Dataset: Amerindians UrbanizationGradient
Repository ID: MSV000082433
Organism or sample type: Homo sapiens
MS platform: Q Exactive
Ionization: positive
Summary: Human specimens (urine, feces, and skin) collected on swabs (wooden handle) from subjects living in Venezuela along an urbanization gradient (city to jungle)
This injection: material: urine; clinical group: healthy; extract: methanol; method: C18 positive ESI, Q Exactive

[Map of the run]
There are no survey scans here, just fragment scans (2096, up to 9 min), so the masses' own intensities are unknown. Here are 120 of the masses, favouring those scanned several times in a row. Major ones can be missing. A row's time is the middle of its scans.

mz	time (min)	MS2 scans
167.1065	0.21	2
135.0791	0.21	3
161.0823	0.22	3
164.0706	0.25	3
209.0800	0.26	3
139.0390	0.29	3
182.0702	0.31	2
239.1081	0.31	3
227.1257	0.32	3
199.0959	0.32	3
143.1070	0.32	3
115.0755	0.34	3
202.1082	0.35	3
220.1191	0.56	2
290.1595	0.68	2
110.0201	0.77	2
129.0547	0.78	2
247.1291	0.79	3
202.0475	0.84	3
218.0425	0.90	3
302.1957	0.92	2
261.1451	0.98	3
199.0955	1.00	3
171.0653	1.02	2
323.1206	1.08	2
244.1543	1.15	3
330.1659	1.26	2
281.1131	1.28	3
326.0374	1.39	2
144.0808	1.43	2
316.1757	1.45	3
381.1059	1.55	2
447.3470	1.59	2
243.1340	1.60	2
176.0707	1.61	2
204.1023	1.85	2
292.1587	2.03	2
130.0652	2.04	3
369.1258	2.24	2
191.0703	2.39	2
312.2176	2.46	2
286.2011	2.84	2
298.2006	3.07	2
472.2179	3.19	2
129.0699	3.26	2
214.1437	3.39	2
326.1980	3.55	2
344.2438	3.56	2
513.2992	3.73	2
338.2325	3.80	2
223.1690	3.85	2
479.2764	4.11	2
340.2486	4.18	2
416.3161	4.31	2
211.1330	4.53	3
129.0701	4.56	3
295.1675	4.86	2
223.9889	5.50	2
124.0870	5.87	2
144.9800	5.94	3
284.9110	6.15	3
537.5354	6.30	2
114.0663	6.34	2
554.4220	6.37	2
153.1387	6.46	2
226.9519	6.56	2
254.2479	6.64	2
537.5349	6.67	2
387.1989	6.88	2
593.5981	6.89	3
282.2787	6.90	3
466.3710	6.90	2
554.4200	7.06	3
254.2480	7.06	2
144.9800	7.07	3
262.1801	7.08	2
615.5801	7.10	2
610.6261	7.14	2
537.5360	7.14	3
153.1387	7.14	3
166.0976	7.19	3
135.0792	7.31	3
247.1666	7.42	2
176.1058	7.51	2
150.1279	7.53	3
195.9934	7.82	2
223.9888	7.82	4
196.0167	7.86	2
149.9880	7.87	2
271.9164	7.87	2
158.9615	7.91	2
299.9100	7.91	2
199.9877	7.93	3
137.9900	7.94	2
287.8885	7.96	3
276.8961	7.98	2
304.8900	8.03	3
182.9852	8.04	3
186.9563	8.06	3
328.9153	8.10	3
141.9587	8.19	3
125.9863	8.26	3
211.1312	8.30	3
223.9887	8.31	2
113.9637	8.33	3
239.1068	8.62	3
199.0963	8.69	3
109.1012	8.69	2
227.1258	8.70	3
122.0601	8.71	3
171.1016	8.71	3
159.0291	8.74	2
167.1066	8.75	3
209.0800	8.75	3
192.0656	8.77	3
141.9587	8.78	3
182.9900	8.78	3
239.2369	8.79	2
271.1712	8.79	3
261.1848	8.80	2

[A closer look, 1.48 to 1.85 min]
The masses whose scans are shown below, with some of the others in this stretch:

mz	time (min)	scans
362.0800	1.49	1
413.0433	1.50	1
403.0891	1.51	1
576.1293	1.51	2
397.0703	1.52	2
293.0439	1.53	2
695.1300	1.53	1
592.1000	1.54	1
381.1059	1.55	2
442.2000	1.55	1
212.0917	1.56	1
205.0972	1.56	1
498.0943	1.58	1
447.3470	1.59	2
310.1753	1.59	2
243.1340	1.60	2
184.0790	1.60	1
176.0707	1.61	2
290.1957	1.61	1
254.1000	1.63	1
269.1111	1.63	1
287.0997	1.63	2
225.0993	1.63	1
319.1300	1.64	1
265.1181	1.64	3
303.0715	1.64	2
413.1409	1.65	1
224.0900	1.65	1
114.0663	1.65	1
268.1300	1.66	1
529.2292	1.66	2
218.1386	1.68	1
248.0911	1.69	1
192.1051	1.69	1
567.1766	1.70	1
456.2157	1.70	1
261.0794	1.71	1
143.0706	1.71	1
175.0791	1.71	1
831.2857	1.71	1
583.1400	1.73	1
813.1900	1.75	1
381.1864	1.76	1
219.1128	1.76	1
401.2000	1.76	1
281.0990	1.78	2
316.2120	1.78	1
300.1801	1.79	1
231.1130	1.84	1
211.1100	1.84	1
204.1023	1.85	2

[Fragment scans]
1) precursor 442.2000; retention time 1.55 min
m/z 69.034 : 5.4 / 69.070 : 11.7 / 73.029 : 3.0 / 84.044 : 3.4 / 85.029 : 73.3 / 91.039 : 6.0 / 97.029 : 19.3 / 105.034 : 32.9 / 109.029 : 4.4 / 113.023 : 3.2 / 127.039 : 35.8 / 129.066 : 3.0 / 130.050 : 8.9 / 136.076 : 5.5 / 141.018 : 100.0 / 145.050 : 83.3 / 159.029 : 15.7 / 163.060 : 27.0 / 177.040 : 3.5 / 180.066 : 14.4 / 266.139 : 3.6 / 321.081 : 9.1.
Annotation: Small ions: 136.076 C8H10NO+, 130.050 C5H8NO3+, 127.039 C6H7O3+, 97.029 C5H5O2+, 91.039 C3H7O3+, 85.029 C4H5O2+, 69.070 C5H9+, 69.034 C4H5O+. Tentative formulas, best first: C20H32N3O6S+, score 0.24; C21H33NO7P+, score 0.18. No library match.

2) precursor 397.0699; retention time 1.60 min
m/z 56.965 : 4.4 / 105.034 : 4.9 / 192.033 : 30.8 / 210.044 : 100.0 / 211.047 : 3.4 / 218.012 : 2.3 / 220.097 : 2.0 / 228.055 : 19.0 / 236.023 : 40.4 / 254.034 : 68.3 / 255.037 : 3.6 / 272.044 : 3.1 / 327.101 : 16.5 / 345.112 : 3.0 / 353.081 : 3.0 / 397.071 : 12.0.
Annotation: Tentative formulas, best first: C16H17N2O8S+, score 0.80. If right, neutral C16H16N2O8S, [M+H]+. Assuming C16H17N2O8S+: fragments: 254.034 C7H12NO7S+, 236.023 C7H10NO6S+, 210.044 C6H12NO5S+, 192.033 C6H10NO4S+, 105.034 C7H5O+. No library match.

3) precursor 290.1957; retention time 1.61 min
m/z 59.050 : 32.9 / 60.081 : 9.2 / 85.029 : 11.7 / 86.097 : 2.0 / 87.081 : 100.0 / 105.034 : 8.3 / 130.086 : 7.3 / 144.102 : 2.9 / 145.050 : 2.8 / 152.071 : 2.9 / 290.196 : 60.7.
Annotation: Ion formula C14H28NO5+; adduct and structure open. Class: Fatty Acyls. A better scan would help confirm this.
Assigned peaks:
  59.050 C3H7O+
  60.081 C3H10N+
  85.029 C4H5O2+
  87.081 C5H11O+
  105.034 C7H5O+
  130.086 C6H12NO2+
  290.196 precursor

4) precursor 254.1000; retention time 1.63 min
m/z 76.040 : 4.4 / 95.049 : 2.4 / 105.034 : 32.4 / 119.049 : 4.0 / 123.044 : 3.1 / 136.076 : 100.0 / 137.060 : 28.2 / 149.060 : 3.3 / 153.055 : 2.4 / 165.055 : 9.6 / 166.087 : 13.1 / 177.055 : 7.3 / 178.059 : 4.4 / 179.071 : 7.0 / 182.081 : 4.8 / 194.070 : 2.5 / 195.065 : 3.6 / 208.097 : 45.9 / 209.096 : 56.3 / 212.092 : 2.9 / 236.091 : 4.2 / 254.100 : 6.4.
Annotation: Ion formula probably C10H17NNaO5+. This ion alone may not settle the call.
Assigned peaks:
  76.040 C2H6NO2+
  105.034 C7H5O+
  119.049 C8H7O+
  136.076 C8H10NO+
  137.060 C8H9O2+
  165.055 C9H9O3+
  166.087 C9H12NO2+
  177.055 C10H9O3+
  179.071 C10H11O3+
  182.081 C9H12NO3+
  254.100 precursor

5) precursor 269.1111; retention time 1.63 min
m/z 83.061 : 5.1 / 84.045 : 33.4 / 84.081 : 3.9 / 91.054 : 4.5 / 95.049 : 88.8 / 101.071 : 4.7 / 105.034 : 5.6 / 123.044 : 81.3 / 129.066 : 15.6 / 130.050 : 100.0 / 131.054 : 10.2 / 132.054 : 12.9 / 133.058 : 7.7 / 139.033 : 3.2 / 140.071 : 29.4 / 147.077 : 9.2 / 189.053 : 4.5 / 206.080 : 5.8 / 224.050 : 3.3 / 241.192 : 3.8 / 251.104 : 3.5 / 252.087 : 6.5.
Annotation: Ion formula probably C10H18N2NaO5+. This ion alone may not settle the call.
Assigned peaks:
  83.061 C4H7N2+
  84.045 C4H6NO+
  91.054 C7H7+
  95.049 C6H7O+
  101.071 C4H9N2O+
  105.034 C7H5O+
  123.044 C7H7O2+
  129.066 C5H9N2O2+
  130.050 C5H8NO3+
  140.071 C7H10NO2+
  147.077 C5H11N2O3+

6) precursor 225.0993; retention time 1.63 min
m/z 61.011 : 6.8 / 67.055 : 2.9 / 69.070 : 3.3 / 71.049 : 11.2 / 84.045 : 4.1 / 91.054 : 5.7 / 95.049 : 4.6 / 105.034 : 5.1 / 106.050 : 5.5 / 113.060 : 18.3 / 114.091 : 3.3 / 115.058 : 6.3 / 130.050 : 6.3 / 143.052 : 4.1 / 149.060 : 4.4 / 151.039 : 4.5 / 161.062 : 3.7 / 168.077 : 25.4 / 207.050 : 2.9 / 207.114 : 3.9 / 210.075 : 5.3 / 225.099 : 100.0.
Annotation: Small ions: 168.077 C7H10N3O2+, 130.050 C5H8NO3+, 114.091 C6H12NO+, 106.050 C3H8NO3+, 95.049 C6H7O+, 91.054 C7H7+, 84.045 C4H6NO+, 71.049 C4H7O+, 69.070 C5H9+, 67.055 C5H7+. Possible markers: 91.054 (benzyl or tropylium), 84.045 (glutamate or glutamine fragment). Formula: undetermined. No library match.

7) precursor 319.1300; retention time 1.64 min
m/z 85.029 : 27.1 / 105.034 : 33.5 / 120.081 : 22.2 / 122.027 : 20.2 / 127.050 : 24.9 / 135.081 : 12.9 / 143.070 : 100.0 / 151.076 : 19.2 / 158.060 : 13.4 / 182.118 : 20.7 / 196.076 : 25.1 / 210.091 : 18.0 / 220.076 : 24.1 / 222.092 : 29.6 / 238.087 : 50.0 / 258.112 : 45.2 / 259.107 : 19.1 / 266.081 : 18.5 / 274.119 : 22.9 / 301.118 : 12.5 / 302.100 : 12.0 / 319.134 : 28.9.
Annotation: Ion formula C16H19N2O5+; adduct and structure open. A better scan would help confirm this.
Assigned peaks:
  85.029 C4H5O2+
  105.034 C7H5O+
  120.081 C8H10N+
  127.050 C5H7N2O2+
  135.081 C9H11O+
  143.070 C7H11O3+
  151.076 C9H11O2+
  158.060 C10H8NO+
  182.118 C10H16NO2+
  196.076 C13H10NO+
  210.091 C14H12NO+
  220.076 C15H10NO+
  222.092 C15H12NO+
  238.087 C15H12NO2+
  258.112 C15H16NO3+ (loss of CH3NO2)
  259.107 C14H15N2O3+ (loss of C2H4O2)
  266.081 C16H12NO3+ (loss of 2 H2O + NH3)
  301.118 C16H17N2O4+ (loss of H2O)

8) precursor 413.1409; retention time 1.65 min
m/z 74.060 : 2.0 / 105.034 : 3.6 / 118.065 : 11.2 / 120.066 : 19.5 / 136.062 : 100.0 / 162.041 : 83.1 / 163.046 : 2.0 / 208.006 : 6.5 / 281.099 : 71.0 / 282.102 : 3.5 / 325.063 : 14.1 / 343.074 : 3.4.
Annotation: Level 2: N6-Threonylcarbamoyladenosine | C15H20N6O8 | [M+H]+ | CC(O)C(NC(=O)Nc1ncnc2c1ncn2C1OC(CO)C(O)C1O)C(=O)O Stereochemistry is not determined.
Assigned peaks:
  74.060 C3H8NO+
  120.066 C4H10NO3+
  136.062 C5H6N5+ protonated adenine
  162.041 C6H4N5O+
  281.099 C10H13N6O4+

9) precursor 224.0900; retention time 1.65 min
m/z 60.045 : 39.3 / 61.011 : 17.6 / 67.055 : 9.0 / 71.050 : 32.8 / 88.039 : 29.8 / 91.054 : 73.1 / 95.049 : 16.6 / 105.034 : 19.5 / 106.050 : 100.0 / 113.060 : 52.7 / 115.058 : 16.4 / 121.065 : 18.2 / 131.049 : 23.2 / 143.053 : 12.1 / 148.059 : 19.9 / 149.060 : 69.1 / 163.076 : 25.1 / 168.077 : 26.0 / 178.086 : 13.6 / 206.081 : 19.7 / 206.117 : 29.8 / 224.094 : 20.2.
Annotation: Ion formula probably C9H15NNaO4+. This ion alone may not settle the call.
Assigned peaks:
  60.045 C2H6NO+
  67.055 C5H7+
  71.050 C4H7O+
  88.039 C3H6NO2+
  91.054 C7H7+
  95.049 C6H7O+
  105.034 C7H5O+
  106.050 C3H8NO3+
  113.060 C6H9O2+
  121.065 C8H9O+
  131.049 C9H7O+
  149.060 C9H9O2+

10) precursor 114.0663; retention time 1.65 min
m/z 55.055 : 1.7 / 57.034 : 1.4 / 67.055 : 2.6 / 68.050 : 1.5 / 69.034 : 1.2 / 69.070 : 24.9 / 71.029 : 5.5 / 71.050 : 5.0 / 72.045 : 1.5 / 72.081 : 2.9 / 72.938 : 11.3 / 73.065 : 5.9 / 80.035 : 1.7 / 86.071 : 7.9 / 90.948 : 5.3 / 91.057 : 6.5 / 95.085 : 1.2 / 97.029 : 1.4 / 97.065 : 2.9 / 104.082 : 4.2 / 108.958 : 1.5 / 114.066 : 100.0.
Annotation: Ion formula probably C4H8N3O+. This spectrum alone may not be enough to confirm it.

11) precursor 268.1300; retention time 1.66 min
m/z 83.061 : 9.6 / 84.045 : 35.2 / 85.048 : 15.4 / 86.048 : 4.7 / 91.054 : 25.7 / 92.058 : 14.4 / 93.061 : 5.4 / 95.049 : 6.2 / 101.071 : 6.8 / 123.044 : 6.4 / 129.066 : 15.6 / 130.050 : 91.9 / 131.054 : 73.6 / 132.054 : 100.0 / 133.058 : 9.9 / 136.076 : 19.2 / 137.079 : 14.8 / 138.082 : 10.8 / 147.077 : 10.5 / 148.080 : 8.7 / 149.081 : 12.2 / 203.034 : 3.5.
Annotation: Small ions: 147.077 C5H11N2O3+, 136.076 C8H10NO+, 130.050 C5H8NO3+, 129.066 C5H9N2O2+, 123.044 C7H7O2+, 101.071 C4H9N2O+, 95.049 C6H7O+, 91.054 C7H7+, 84.045 C4H6NO+, 83.061 C4H7N2+. Possible markers: 136.076 (tyrosine immonium), 91.054 (benzyl or tropylium), 84.045 (glutamate or glutamine fragment). Formula: undetermined. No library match.

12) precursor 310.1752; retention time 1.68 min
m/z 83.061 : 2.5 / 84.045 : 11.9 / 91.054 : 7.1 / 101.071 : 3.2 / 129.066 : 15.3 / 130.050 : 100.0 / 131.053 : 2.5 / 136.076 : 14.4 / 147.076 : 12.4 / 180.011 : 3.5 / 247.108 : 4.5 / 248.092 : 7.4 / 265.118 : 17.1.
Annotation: Ion formula probably C15H24N3O4+. Class: Carboxylic acids and derivatives.
Assigned peaks:
  84.045 C4H6NO+
  91.054 C7H7+
  129.066 C5H9N2O2+
  130.050 C5H8NO3+
  136.076 C8H10NO+
  147.076 C5H11N2O3+
  247.108 C13H15N2O3+
  265.118 C13H17N2O4+ (loss of C2H7N)

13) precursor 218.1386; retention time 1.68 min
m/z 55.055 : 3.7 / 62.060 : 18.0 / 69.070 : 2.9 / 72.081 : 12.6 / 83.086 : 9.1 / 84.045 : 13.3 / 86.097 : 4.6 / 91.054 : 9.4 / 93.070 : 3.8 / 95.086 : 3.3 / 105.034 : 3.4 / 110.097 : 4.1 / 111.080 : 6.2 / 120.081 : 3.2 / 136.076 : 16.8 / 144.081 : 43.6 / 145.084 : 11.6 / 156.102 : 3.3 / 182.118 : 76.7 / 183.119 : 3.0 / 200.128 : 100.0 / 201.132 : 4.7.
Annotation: Ion formula C10H20NO4+; adduct and structure open.
Assigned peaks:
  62.060 C2H8NO+
  72.081 C4H10N+
  83.086 C6H11+
  84.045 C4H6NO+
  86.097 C5H12N+
  91.054 C7H7+
  110.097 C7H12N+
  111.080 C7H11O+
  136.076 C8H10NO+
  182.118 C10H16NO2+ (loss of 2 H2O)
  200.128 C10H18NO3+ (loss of H2O)

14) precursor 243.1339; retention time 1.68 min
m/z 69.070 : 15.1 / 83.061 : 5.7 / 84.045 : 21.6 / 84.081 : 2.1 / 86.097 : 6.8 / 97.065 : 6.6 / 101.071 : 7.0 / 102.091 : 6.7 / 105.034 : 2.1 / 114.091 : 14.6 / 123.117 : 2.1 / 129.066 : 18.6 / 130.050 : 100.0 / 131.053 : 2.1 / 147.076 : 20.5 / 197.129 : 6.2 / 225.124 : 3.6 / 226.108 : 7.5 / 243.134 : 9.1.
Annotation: Ion C11H19N2O4+, likely [M+H]+ of C11H18N2O4; structure open. Class: Carboxylic acids and derivatives.
Assigned peaks:
  69.070 C5H9+
  83.061 C4H7N2+
  84.045 C4H6NO+
  86.097 C5H12N+
  97.065 C6H9O+
  101.071 C4H9N2O+
  102.091 C5H12NO+
  114.091 C6H12NO+
  129.066 C5H9N2O2+
  130.050 C5H8NO3+
  147.076 C5H11N2O3+ (loss of C6H8O)
  197.129 C10H17N2O2+ (loss of CH2O2)
  226.108 C11H16NO4+ (loss of NH3)
  243.134 precursor

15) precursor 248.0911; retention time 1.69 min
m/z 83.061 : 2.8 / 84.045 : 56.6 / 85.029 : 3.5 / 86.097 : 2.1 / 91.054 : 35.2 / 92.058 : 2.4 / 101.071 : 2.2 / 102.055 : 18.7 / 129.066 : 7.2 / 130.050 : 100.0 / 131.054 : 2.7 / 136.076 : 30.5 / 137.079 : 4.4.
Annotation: Tentatively N-Phenylacetylglutamic acid, O=C(O)CCC(NC(=O)Cc1ccccc1)C(=O)O or a related isomer (C13H15NO5, [M+H-H2O]+). Class: Carboxylic acids and derivatives.
Assigned peaks:
  84.045 C4H6NO+
  91.054 C7H7+
  102.055 C4H8NO2+
  130.050 C5H8NO3+
  136.076 C8H10NO+
Candidates for C13H15NO5 [M+H-H2O]+, with the chance of each:
  N-Phenylacetylglutamic acid, O=C(O)CCC(NC(=O)Cc1ccccc1)C(=O)O 0.45
  none of these 0.55

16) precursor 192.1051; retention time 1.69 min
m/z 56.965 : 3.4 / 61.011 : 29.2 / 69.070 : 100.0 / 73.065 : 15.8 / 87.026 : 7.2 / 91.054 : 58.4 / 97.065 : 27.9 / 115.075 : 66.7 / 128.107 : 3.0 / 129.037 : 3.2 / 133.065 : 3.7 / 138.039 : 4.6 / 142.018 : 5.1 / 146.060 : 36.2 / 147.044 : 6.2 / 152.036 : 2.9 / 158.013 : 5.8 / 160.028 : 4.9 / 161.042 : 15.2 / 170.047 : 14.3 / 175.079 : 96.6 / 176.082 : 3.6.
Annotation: Ion formula C8H18NO2S+; adduct and structure open.
Assigned peaks:
  61.011 C2H5S+
  69.070 C5H9+
  73.065 C4H9O+
  87.026 C4H7S+
  91.054 C7H7+
  97.065 C6H9O+
  115.075 C6H11O2+ (loss of C2H7NS)
  175.079 C8H15O2S+ (loss of NH3)

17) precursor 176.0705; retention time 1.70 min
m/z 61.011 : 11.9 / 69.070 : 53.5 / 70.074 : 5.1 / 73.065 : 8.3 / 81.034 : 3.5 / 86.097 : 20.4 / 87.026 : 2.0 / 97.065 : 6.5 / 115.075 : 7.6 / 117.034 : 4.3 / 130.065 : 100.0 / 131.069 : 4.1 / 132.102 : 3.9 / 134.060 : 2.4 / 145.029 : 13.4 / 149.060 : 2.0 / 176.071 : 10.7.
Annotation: Ion formula C10H10NO2+; adduct and structure open.
Assigned peaks:
  117.034 C8H5O+ (loss of C2H5NO)
  130.065 C9H8N+ (loss of CH2O2)
  145.029 C9H5O2+ (loss of CH5N)
  176.071 precursor

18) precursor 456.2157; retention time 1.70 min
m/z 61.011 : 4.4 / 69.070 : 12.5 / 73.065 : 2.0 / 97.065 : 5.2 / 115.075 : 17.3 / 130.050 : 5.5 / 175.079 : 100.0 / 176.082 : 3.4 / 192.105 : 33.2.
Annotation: Tentative formulas, best first: C21H34N3O6S+, score 0.63. If right, neutral C21H33N3O6S, [M+H]+. Assuming C21H34N3O6S+: fragment formulas: 192.105 C8H18NO2S+, 175.079 C8H15O2S+, 130.050 C5H8NO3+, 115.075 C6H11O2+, 97.065 C6H9O+, 69.070 C5H9+, 61.011 C2H5S+. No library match.

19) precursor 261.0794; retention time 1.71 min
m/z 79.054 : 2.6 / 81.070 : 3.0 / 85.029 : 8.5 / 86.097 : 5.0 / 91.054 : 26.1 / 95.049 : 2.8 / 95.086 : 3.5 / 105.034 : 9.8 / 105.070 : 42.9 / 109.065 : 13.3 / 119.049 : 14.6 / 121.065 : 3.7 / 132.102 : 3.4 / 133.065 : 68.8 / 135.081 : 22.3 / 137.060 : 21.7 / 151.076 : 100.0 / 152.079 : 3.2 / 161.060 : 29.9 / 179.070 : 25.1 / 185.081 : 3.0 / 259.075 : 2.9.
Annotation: Tentative formulas, best first: C11H17O5S+, score 0.76. If right, neutral C11H16O5S, [M+H]+. Assuming C11H17O5S+: assigned product ions: 179.070 C10H11O3+, 161.060 C10H9O2+, 151.076 C9H11O2+, 137.060 C8H9O2+, 135.081 C9H11O+, 133.065 C9H9O+, 119.049 C8H7O+, 109.065 C7H9O+, 105.070 C8H9+, 105.034 C7H5O+, 91.054 C7H7+, 85.029 C4H5O2+. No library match.

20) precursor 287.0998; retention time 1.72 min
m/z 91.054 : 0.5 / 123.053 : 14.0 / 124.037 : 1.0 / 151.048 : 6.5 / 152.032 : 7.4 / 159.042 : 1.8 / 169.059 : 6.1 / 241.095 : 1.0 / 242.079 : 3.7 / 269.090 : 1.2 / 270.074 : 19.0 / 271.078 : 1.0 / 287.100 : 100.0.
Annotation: Phenylacetylglutamine, C13H16N2O4, [M+Na]+, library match (level 2). SMILES NC(=O)CCC(NC(=O)Cc1ccccc1)C(=O)O.
Assigned peaks:
  123.053 C4H8N2NaO+
  151.048 C5H8N2NaO2+
  152.032 C5H7NNaO3+
  169.059 C5H10N2NaO3+
  270.074 C13H13NNaO4+ (loss of NH3)
  287.100 precursor

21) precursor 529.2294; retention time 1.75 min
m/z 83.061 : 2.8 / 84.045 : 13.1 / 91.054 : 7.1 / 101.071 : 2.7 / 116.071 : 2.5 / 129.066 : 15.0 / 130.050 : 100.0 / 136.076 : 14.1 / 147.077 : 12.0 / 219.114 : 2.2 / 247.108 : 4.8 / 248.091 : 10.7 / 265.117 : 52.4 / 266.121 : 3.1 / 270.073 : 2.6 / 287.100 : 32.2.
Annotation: Elutes with scan 20, and together they fit one molecule, C13H16N2O4, as [M+Na]+ there and [2M+H]+ here. So this ion is probably C26H33N4O8+.
Assigned peaks:
  84.045 C4H6NO+
  91.054 C7H7+
  129.066 C5H9N2O2+
  130.050 C5H8NO3+
  136.076 C8H10NO+
  147.077 C5H11N2O3+
  247.108 C13H15N2O3+
  248.091 C13H14NO4+
  287.100 C10H15N4O6+

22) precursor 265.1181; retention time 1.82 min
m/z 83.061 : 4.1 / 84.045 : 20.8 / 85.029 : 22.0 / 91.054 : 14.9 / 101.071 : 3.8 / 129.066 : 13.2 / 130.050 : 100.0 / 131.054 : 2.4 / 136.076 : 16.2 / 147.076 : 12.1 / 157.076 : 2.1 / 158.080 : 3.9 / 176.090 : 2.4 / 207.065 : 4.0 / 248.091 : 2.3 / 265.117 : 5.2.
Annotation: [M+H]+ of Phenylacetylglutamine (C13H16N2O4); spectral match. NC(=O)CCC(NC(=O)Cc1ccccc1)C(=O)O.
Assigned peaks:
  83.061 C4H7N2+
  84.045 C4H6NO+
  91.054 C7H7+ benzyl/tropylium
  101.071 C4H9N2O+
  129.066 C5H9N2O2+
  130.050 C5H8NO3+
  136.076 C8H10NO+
  147.076 C5H11N2O3+
  248.091 C13H14NO4+ (loss of NH3)
  265.117 precursor

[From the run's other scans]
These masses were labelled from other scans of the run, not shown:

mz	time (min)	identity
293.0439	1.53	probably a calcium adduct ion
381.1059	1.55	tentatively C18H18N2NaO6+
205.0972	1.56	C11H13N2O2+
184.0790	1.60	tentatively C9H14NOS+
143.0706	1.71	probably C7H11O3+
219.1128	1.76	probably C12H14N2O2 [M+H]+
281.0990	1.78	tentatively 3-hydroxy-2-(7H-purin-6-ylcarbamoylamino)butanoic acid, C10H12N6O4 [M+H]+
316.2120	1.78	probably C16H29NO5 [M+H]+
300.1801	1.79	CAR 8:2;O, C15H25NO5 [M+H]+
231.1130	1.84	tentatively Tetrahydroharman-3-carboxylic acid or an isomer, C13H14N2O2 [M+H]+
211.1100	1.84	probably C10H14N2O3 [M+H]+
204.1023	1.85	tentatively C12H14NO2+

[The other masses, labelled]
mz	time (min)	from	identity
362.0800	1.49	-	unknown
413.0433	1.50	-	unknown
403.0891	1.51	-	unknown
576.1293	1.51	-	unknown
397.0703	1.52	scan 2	unknown
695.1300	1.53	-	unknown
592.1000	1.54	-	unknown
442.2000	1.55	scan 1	unknown
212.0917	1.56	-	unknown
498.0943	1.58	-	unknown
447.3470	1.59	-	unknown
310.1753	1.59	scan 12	tentatively C15H24N3O4+
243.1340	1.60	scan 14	probably C11H18N2O4 [M+H]+
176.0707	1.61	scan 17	C10H10NO2+
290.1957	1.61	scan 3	probably C14H28NO5+
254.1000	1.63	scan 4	tentatively C10H17NNaO5+
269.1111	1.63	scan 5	tentatively C10H18N2NaO5+
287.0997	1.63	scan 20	putatively Phenylacetylglutamine, C13H16N2O4 [M+Na]+
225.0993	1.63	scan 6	unknown
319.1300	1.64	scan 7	probably C16H19N2O5+
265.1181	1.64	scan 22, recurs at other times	putatively Phenylacetylglutamine, C13H16N2O4 [M+H]+ (perhaps background, or a peak's tail)
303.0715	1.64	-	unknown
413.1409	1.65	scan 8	putatively N6-Threonylcarbamoyladenosine, C15H20N6O8 [M+H]+
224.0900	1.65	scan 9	tentatively C9H15NNaO4+
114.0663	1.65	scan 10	tentatively C4H8N3O+
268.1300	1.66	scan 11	unknown
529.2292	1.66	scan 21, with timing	probably [2M+H]+ of the molecule that gives 287.0997 (putatively Phenylacetylglutamine)
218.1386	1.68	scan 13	C10H20NO4+
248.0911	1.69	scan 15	tentatively N-Phenylacetylglutamic acid or an isomer, C13H15NO5 [M+H-H2O]+
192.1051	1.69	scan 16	C8H18NO2S+
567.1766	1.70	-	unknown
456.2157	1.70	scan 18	unknown
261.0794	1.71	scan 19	unknown
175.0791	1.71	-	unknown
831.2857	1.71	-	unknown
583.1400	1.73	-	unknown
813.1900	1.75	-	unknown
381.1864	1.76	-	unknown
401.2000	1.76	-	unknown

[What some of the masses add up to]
- At 1.63 min, 2 masses probably come from one molecule, putatively Phenylacetylglutamine (C13H16N2O4): 287.0997 [M+Na]+ and 529.2292 [2M+H]+.